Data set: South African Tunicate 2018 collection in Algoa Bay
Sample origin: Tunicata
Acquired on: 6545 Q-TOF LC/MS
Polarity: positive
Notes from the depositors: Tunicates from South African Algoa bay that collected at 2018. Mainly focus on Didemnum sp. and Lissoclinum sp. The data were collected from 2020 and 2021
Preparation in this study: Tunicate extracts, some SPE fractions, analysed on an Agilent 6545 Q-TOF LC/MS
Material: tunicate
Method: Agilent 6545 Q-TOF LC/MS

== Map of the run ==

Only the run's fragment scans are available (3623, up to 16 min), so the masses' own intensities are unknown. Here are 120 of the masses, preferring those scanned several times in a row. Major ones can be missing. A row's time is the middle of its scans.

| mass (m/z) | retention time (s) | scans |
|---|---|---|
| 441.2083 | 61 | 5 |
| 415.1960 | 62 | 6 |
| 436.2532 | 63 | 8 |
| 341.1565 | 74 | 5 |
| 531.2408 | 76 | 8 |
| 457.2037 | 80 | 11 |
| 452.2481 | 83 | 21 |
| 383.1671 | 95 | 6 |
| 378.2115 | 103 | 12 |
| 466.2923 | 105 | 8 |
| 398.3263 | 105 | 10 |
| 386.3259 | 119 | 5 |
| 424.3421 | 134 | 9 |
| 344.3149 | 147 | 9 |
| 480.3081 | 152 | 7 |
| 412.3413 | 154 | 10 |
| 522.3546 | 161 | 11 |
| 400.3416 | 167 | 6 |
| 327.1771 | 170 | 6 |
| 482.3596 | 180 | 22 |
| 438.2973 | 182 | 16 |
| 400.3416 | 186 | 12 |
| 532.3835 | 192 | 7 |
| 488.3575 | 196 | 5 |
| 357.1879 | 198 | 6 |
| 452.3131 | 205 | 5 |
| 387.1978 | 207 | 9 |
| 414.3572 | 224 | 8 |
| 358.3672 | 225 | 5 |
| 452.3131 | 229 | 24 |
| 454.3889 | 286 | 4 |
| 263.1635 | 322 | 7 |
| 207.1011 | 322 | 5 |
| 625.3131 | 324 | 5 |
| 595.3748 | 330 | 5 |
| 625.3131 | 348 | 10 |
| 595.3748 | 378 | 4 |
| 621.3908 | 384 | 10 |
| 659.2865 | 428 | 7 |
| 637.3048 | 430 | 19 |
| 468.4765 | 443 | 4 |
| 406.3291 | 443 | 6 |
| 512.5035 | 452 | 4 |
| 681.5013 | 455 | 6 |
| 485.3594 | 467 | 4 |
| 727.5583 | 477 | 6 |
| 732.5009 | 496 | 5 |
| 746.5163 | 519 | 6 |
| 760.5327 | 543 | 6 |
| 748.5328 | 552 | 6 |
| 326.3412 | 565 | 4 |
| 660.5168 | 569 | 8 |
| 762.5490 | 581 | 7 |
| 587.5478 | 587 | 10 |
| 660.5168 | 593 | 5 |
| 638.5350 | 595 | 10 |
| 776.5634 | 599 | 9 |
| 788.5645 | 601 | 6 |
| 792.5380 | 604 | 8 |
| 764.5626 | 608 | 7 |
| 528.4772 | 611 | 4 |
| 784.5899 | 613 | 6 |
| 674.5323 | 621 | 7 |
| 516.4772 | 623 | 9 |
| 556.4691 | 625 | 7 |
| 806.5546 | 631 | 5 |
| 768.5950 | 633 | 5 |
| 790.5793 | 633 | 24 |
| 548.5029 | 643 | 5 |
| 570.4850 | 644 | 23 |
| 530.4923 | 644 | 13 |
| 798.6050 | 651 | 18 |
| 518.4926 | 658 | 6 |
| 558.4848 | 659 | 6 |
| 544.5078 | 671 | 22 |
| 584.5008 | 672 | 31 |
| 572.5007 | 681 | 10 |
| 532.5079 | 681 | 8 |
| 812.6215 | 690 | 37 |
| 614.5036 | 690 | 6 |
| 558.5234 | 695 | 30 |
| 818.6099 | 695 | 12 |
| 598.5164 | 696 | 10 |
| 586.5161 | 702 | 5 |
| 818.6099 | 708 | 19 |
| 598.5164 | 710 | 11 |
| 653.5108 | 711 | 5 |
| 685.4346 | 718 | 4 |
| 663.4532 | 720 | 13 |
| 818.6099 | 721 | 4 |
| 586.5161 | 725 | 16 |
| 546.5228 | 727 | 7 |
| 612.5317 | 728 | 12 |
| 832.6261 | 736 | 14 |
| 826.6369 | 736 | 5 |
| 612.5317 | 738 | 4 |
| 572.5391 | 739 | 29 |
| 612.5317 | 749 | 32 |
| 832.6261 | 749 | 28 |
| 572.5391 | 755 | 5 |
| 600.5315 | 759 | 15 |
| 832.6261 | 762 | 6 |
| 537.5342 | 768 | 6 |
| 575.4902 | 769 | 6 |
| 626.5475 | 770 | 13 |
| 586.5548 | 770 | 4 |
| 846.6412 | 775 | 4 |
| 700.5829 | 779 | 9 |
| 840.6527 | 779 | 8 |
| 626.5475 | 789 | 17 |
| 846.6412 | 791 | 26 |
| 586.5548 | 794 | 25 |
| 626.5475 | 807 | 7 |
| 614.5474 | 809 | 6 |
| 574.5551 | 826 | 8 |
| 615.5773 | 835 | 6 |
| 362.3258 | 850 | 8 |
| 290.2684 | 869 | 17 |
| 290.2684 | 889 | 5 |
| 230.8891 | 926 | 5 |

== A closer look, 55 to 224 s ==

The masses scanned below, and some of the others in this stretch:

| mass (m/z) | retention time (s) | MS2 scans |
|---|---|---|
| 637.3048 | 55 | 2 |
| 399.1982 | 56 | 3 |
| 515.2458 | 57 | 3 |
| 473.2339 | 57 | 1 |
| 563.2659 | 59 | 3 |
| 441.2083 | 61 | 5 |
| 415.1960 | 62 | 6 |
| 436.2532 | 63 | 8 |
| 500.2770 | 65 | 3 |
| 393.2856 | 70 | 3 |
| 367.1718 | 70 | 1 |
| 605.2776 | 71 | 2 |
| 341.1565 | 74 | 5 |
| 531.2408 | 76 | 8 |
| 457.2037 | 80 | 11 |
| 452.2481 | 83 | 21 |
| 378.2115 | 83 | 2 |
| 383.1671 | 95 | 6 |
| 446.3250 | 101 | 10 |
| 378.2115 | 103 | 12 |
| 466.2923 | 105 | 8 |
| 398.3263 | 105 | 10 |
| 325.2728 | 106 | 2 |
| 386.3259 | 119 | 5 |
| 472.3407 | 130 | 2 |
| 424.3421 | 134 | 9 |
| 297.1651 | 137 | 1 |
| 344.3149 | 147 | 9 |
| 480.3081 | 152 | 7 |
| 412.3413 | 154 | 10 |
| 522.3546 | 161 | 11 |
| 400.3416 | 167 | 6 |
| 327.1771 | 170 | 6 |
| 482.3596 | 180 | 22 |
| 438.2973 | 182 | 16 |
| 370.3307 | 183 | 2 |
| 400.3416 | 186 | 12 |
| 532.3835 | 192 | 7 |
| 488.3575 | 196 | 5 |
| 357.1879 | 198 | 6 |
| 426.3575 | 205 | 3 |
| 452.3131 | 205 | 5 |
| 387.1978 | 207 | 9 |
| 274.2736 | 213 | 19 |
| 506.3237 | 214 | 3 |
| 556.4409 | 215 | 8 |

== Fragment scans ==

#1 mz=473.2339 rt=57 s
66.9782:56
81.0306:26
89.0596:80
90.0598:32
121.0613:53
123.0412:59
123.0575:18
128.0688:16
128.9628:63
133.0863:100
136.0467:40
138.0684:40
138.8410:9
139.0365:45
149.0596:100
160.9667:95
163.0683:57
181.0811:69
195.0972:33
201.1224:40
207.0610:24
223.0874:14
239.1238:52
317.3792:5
Small ions: 133.0863 C6H13O3+, 89.0596 C4H9O2+. Commonly read as 133.0863 (polyethylene glycol unit), 89.0596 (polyethylene glycol unit), though other structures fit. No formula scored well. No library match.

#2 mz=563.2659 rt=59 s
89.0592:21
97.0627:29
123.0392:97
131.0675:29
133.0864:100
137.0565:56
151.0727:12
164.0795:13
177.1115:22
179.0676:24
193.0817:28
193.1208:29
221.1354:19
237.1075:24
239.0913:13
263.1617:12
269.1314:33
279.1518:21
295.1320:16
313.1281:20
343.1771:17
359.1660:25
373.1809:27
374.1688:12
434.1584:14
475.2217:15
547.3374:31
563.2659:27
Small ions: 133.0864 C6H13O3+, 89.0592 C4H9O2+. Commonly read as 133.0864 (polyethylene glycol unit), 89.0592 (polyethylene glycol unit), though other structures fit. No formula scored well. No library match.

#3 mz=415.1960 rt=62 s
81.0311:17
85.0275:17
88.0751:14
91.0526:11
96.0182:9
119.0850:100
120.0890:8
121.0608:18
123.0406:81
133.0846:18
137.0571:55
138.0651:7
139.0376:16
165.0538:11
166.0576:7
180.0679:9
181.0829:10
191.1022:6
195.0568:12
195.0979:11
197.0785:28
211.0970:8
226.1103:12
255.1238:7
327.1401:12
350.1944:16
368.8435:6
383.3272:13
Small ions: 119.0850 C9H11+, 88.0751 C4H10NO+, 85.0275 C4H5O2+. No formula scored well. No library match.

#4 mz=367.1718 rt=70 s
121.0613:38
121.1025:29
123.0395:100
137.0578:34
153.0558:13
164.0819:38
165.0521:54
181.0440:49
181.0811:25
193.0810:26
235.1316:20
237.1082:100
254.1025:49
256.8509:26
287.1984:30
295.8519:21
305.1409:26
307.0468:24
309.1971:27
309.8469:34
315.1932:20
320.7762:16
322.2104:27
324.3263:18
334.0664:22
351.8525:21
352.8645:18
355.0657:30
Ion formula probably C17H28NaO7+. This ion alone may not settle the call. Some main peaks are unassigned, so the spectrum may be mixed.

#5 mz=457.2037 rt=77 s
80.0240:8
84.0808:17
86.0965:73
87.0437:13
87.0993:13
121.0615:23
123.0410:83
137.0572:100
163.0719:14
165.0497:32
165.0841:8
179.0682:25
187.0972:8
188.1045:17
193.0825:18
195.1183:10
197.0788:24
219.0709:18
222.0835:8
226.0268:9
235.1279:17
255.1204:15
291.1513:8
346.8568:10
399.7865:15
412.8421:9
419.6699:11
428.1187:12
Small ions: 87.0437 C4H7O2+, 86.0965 C5H12N+, 84.0808 C5H10N+, 80.0240 C3H2N3+. Commonly read as 86.0965 (leucine or isoleucine immonium), 84.0808 (lysine or pipecolate immonium), though other structures fit. No formula scored well. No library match.

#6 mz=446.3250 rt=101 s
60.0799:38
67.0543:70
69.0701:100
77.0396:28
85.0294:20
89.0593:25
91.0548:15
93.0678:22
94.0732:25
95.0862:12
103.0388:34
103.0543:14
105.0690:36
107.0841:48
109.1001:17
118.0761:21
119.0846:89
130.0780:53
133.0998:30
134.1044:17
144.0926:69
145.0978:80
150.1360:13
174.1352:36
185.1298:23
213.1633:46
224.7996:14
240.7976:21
Ion formula probably C27H44NO4+. Estimated probability 0.81.
Fragment ions: m/z 213.1633 C16H21+ | m/z 144.0926 C11H12+• | m/z 130.0780 C10H10+• | m/z 119.0846 C9H11+ | m/z 109.1001 C8H13+ | m/z 105.0690 C8H9+ | m/z 103.0543 C8H7+ | m/z 103.0388 C4H7O3+ | m/z 95.0862 C7H11+ | m/z 91.0548 C7H7+ | m/z 69.0701 C5H9+ | m/z 67.0543 C5H7+ | m/z 60.0799 C3H10N+

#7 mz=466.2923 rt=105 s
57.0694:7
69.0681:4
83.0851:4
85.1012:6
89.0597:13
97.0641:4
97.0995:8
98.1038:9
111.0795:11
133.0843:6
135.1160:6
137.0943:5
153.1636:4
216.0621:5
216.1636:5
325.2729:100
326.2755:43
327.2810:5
[M+H]+ of LPE 17:1, C22H44NO7P (rule-based lipid annotation).
Fragment ions: m/z 325.2729 C20H37O3+ (C2H8NO4P lost) | m/z 216.0621 C5H15NO6P+ | m/z 153.1636 C11H21+ | m/z 135.1160 C10H15+ | m/z 111.0795 C7H11O+ | m/z 97.0641 C6H9O+ | m/z 89.0597 C4H9O2+ | m/z 85.1012 C6H13+ | m/z 83.0851 C6H11+ | m/z 57.0694 C4H9+

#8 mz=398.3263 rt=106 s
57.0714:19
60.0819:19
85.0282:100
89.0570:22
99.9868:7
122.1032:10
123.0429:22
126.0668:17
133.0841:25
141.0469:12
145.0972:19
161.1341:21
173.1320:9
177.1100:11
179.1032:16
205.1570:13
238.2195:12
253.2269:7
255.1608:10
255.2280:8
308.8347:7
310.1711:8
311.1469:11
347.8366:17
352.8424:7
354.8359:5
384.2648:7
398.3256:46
Ion formula probably C23H44NO4+.

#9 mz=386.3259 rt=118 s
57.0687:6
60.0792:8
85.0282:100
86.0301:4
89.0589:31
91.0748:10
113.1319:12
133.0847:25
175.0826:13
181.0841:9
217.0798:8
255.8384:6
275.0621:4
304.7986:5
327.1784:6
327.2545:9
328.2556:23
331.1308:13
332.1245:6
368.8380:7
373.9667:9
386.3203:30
The ion is C22H44NO4+. Estimated probability 0.96. Likely class: Fatty Acyls.
Fragment ions: m/z 327.2545 C19H35O4+ (C3H9N lost) | m/z 113.1319 C8H17+ | m/z 91.0748 C4H11O2+ | m/z 85.0282 C4H5O2+

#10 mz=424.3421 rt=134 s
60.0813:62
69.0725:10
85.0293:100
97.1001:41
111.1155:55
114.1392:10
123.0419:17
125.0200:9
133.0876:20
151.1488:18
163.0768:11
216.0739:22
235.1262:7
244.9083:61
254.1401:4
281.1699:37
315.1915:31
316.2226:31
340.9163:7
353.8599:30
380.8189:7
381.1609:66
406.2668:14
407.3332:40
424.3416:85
Ion formula probably C25H46NO4+.

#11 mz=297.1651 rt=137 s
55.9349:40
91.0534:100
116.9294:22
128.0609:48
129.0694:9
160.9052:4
Small ions: 129.0694 C10H9+, 91.0534 C7H7+. Commonly read as 91.0534 (benzyl or tropylium), though other structures fit. No formula scored well. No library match.

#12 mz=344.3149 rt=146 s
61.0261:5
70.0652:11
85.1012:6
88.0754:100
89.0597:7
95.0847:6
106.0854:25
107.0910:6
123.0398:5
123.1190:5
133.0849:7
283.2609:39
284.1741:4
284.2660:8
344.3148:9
The ion is C20H42NO3+. This scan alone may not settle the call. Estimated probability 0.97.
Fragment ions: m/z 344.3148 precursor | m/z 106.0854 C4H12NO2+ | m/z 95.0847 C7H11+ | m/z 88.0754 C4H10NO+ | m/z 85.1012 C6H13+ | m/z 70.0652 C4H8N+

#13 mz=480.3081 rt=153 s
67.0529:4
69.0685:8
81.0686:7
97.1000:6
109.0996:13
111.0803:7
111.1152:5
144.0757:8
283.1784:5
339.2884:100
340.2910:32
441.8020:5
Lipid: LPE 18:1 (C23H46NO7P, [M+H]+).
Fragment ions: m/z 339.2884 C21H39O3+ (C2H8NO4P lost) | m/z 111.0803 C7H11O+

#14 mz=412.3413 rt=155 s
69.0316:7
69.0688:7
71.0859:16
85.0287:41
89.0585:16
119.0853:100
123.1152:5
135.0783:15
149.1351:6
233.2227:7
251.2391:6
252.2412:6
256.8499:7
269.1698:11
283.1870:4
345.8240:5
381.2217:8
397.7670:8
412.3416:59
The ion is C24H46NO4+. This scan alone may not settle the call. Estimated probability 0.97.
Fragment ions: m/z 412.3416 precursor | m/z 119.0853 C9H11+ | m/z 85.0287 C4H5O2+ | m/z 71.0859 C5H11+

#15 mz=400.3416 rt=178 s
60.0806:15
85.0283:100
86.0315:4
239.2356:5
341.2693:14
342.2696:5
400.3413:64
The ion is C23H46NO4+. Estimated probability 1.00.
Fragment ions: m/z 400.3413 precursor | m/z 341.2693 C20H37O4+ (C3H9N lost) | m/z 239.2356 C16H31O+ (C7H15NO3 lost) | m/z 85.0283 C4H5O2+ | m/z 60.0806 C3H10N+

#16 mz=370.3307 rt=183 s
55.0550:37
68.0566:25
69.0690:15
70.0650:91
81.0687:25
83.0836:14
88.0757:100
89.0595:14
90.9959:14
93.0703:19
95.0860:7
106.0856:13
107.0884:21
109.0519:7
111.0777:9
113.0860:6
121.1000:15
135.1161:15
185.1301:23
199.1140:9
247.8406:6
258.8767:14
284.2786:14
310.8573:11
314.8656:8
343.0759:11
The ion is C22H44NO3+. Estimated probability 1.00.
Fragment ions: m/z 135.1161 C10H15+ | m/z 106.0856 C4H12NO2+ | m/z 95.0860 C7H11+ | m/z 93.0703 C7H9+ | m/z 88.0757 C4H10NO+ | m/z 70.0650 C4H8N+ | m/z 69.0690 C5H9+ | m/z 55.0550 C4H7+

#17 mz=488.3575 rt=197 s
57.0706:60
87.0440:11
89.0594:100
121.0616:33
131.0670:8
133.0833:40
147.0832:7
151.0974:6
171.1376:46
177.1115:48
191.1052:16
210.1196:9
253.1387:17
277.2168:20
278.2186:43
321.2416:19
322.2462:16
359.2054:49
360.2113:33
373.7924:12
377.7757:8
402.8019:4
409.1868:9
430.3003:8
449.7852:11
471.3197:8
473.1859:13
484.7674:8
The ion is C26H50NO7+. Estimated probability 0.98.
Fragment ions: m/z 359.2054 C18H31O7+ (C8H19N lost) | m/z 171.1376 C10H19O2+ | m/z 151.0974 C6H15O4+ | m/z 87.0440 C4H7O2+ | m/z 57.0706 C4H9+

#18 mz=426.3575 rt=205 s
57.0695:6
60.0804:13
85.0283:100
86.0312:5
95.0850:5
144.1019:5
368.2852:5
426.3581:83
The ion is C25H48NO4+. Estimated probability 1.00. Likely class: Fatty Acyls.
Fragment ions: m/z 426.3581 precursor | m/z 144.1019 C7H14NO2+ | m/z 95.0850 C7H11+ | m/z 85.0283 C4H5O2+ | m/z 60.0804 C3H10N+ | m/z 57.0695 C4H9+

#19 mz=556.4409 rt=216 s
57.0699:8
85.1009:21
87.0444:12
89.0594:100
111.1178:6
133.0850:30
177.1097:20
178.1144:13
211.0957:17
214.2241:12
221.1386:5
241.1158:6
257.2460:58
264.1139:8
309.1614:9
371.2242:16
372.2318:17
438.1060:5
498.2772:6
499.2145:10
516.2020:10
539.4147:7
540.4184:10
Likely formula C28H58O9 ([M+NH4]+, ion C28H62NO9+). Estimated probability 0.91. Likely class: Organooxygen compounds.
Fragment ions: m/z 539.4147 C28H59O9+ (NH3 lost) | m/z 257.2460 C16H33O2+ | m/z 221.1386 C10H21O5+ | m/z 211.0957 C11H15O4+ | m/z 133.0850 C6H13O3+ | m/z 89.0594 C4H9O2+ | m/z 87.0444 C4H7O2+ | m/z 85.1009 C6H13+ | m/z 57.0699 C4H9+
Chance of each structure for C28H58O9 [M+NH4]+: Octaethylene glycol monododecyl ether, CCCCCCCCCCCCOCCOCCOCCOCCOCCOCCOCCOCCO (0.50) | CCCCCCOCCOCCOCCOCCOCCOCCOCCOCCOCCCCCC (0.08) | not listed (0.42)

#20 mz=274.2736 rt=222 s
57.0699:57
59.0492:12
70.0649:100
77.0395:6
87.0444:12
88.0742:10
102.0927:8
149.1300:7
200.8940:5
The ion is C16H36NO2+. Estimated probability 0.99.
Fragment ions: m/z 87.0444 C4H7O2+ | m/z 70.0649 C4H8N+ | m/z 59.0492 C3H7O+ | m/z 57.0699 C4H9+
Chance of each structure: Lauryldiethanolamine, CCCCCCCCCCCCN(CCO)CCO as [M+H]+ (0.21) | 2-[2-ethyldecyl(2-hydroxyethyl)amino]ethanol, CCCCCCCCC(CC)CN(CCO)CCO as [M+H]+ (0.05) | Palmitic acid, CCCCCCCCCCCCCCCC(=O)O as [M+NH4]+ (0.04) | not listed (0.70)

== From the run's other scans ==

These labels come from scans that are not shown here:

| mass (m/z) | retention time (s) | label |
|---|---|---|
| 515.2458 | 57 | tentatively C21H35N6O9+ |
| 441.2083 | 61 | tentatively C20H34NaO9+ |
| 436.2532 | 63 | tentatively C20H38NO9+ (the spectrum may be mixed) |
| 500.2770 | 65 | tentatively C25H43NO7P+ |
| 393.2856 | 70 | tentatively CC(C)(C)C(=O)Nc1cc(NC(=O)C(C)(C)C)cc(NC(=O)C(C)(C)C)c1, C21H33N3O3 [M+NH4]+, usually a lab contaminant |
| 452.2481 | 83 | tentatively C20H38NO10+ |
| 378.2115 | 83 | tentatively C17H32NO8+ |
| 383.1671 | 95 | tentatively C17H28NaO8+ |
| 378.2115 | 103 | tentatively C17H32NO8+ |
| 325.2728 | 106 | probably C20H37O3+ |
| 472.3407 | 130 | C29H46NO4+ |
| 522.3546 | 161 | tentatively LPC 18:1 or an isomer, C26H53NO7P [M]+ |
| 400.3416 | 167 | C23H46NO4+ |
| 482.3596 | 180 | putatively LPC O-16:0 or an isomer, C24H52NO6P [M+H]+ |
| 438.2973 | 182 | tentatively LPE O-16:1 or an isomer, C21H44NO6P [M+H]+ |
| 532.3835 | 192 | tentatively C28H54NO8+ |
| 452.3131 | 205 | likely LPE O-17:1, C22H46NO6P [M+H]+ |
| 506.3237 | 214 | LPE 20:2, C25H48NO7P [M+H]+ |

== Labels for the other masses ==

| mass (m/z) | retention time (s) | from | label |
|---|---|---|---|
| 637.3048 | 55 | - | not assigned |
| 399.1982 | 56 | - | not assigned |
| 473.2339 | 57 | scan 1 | not assigned |
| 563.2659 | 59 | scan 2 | not assigned |
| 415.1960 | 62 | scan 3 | not assigned |
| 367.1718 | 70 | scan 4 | tentatively C17H28NaO7+ (the spectrum may be mixed) |
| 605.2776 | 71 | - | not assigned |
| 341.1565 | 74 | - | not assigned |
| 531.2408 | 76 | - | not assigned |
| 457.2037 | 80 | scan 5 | not assigned |
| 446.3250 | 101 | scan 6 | tentatively C27H44NO4+ |
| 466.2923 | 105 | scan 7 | LPE 17:1, C22H44NO7P [M+H]+ |
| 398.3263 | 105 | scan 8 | tentatively C23H44NO4+ |
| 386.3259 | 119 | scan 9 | C22H44NO4+ |
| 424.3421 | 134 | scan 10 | tentatively C25H46NO4+ |
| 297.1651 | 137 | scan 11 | not assigned |
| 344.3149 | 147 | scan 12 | probably C20H42NO3+ |
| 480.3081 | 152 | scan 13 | LPE 18:1, C23H46NO7P [M+H]+ |
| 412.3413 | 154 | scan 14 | probably C24H46NO4+ |
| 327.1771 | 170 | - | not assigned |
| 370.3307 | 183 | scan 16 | C22H44NO3+ |
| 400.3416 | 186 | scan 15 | C23H46NO4+ |
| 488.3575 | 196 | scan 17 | C26H50NO7+ |
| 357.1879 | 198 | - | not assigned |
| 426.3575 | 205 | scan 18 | C25H48NO4+ |
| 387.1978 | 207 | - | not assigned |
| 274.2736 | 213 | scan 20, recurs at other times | C16H36NO2+ (perhaps background, or a peak's tail) |
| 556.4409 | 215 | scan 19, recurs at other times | probably C28H58O9 [M+NH4]+ (perhaps background, or a peak's tail) |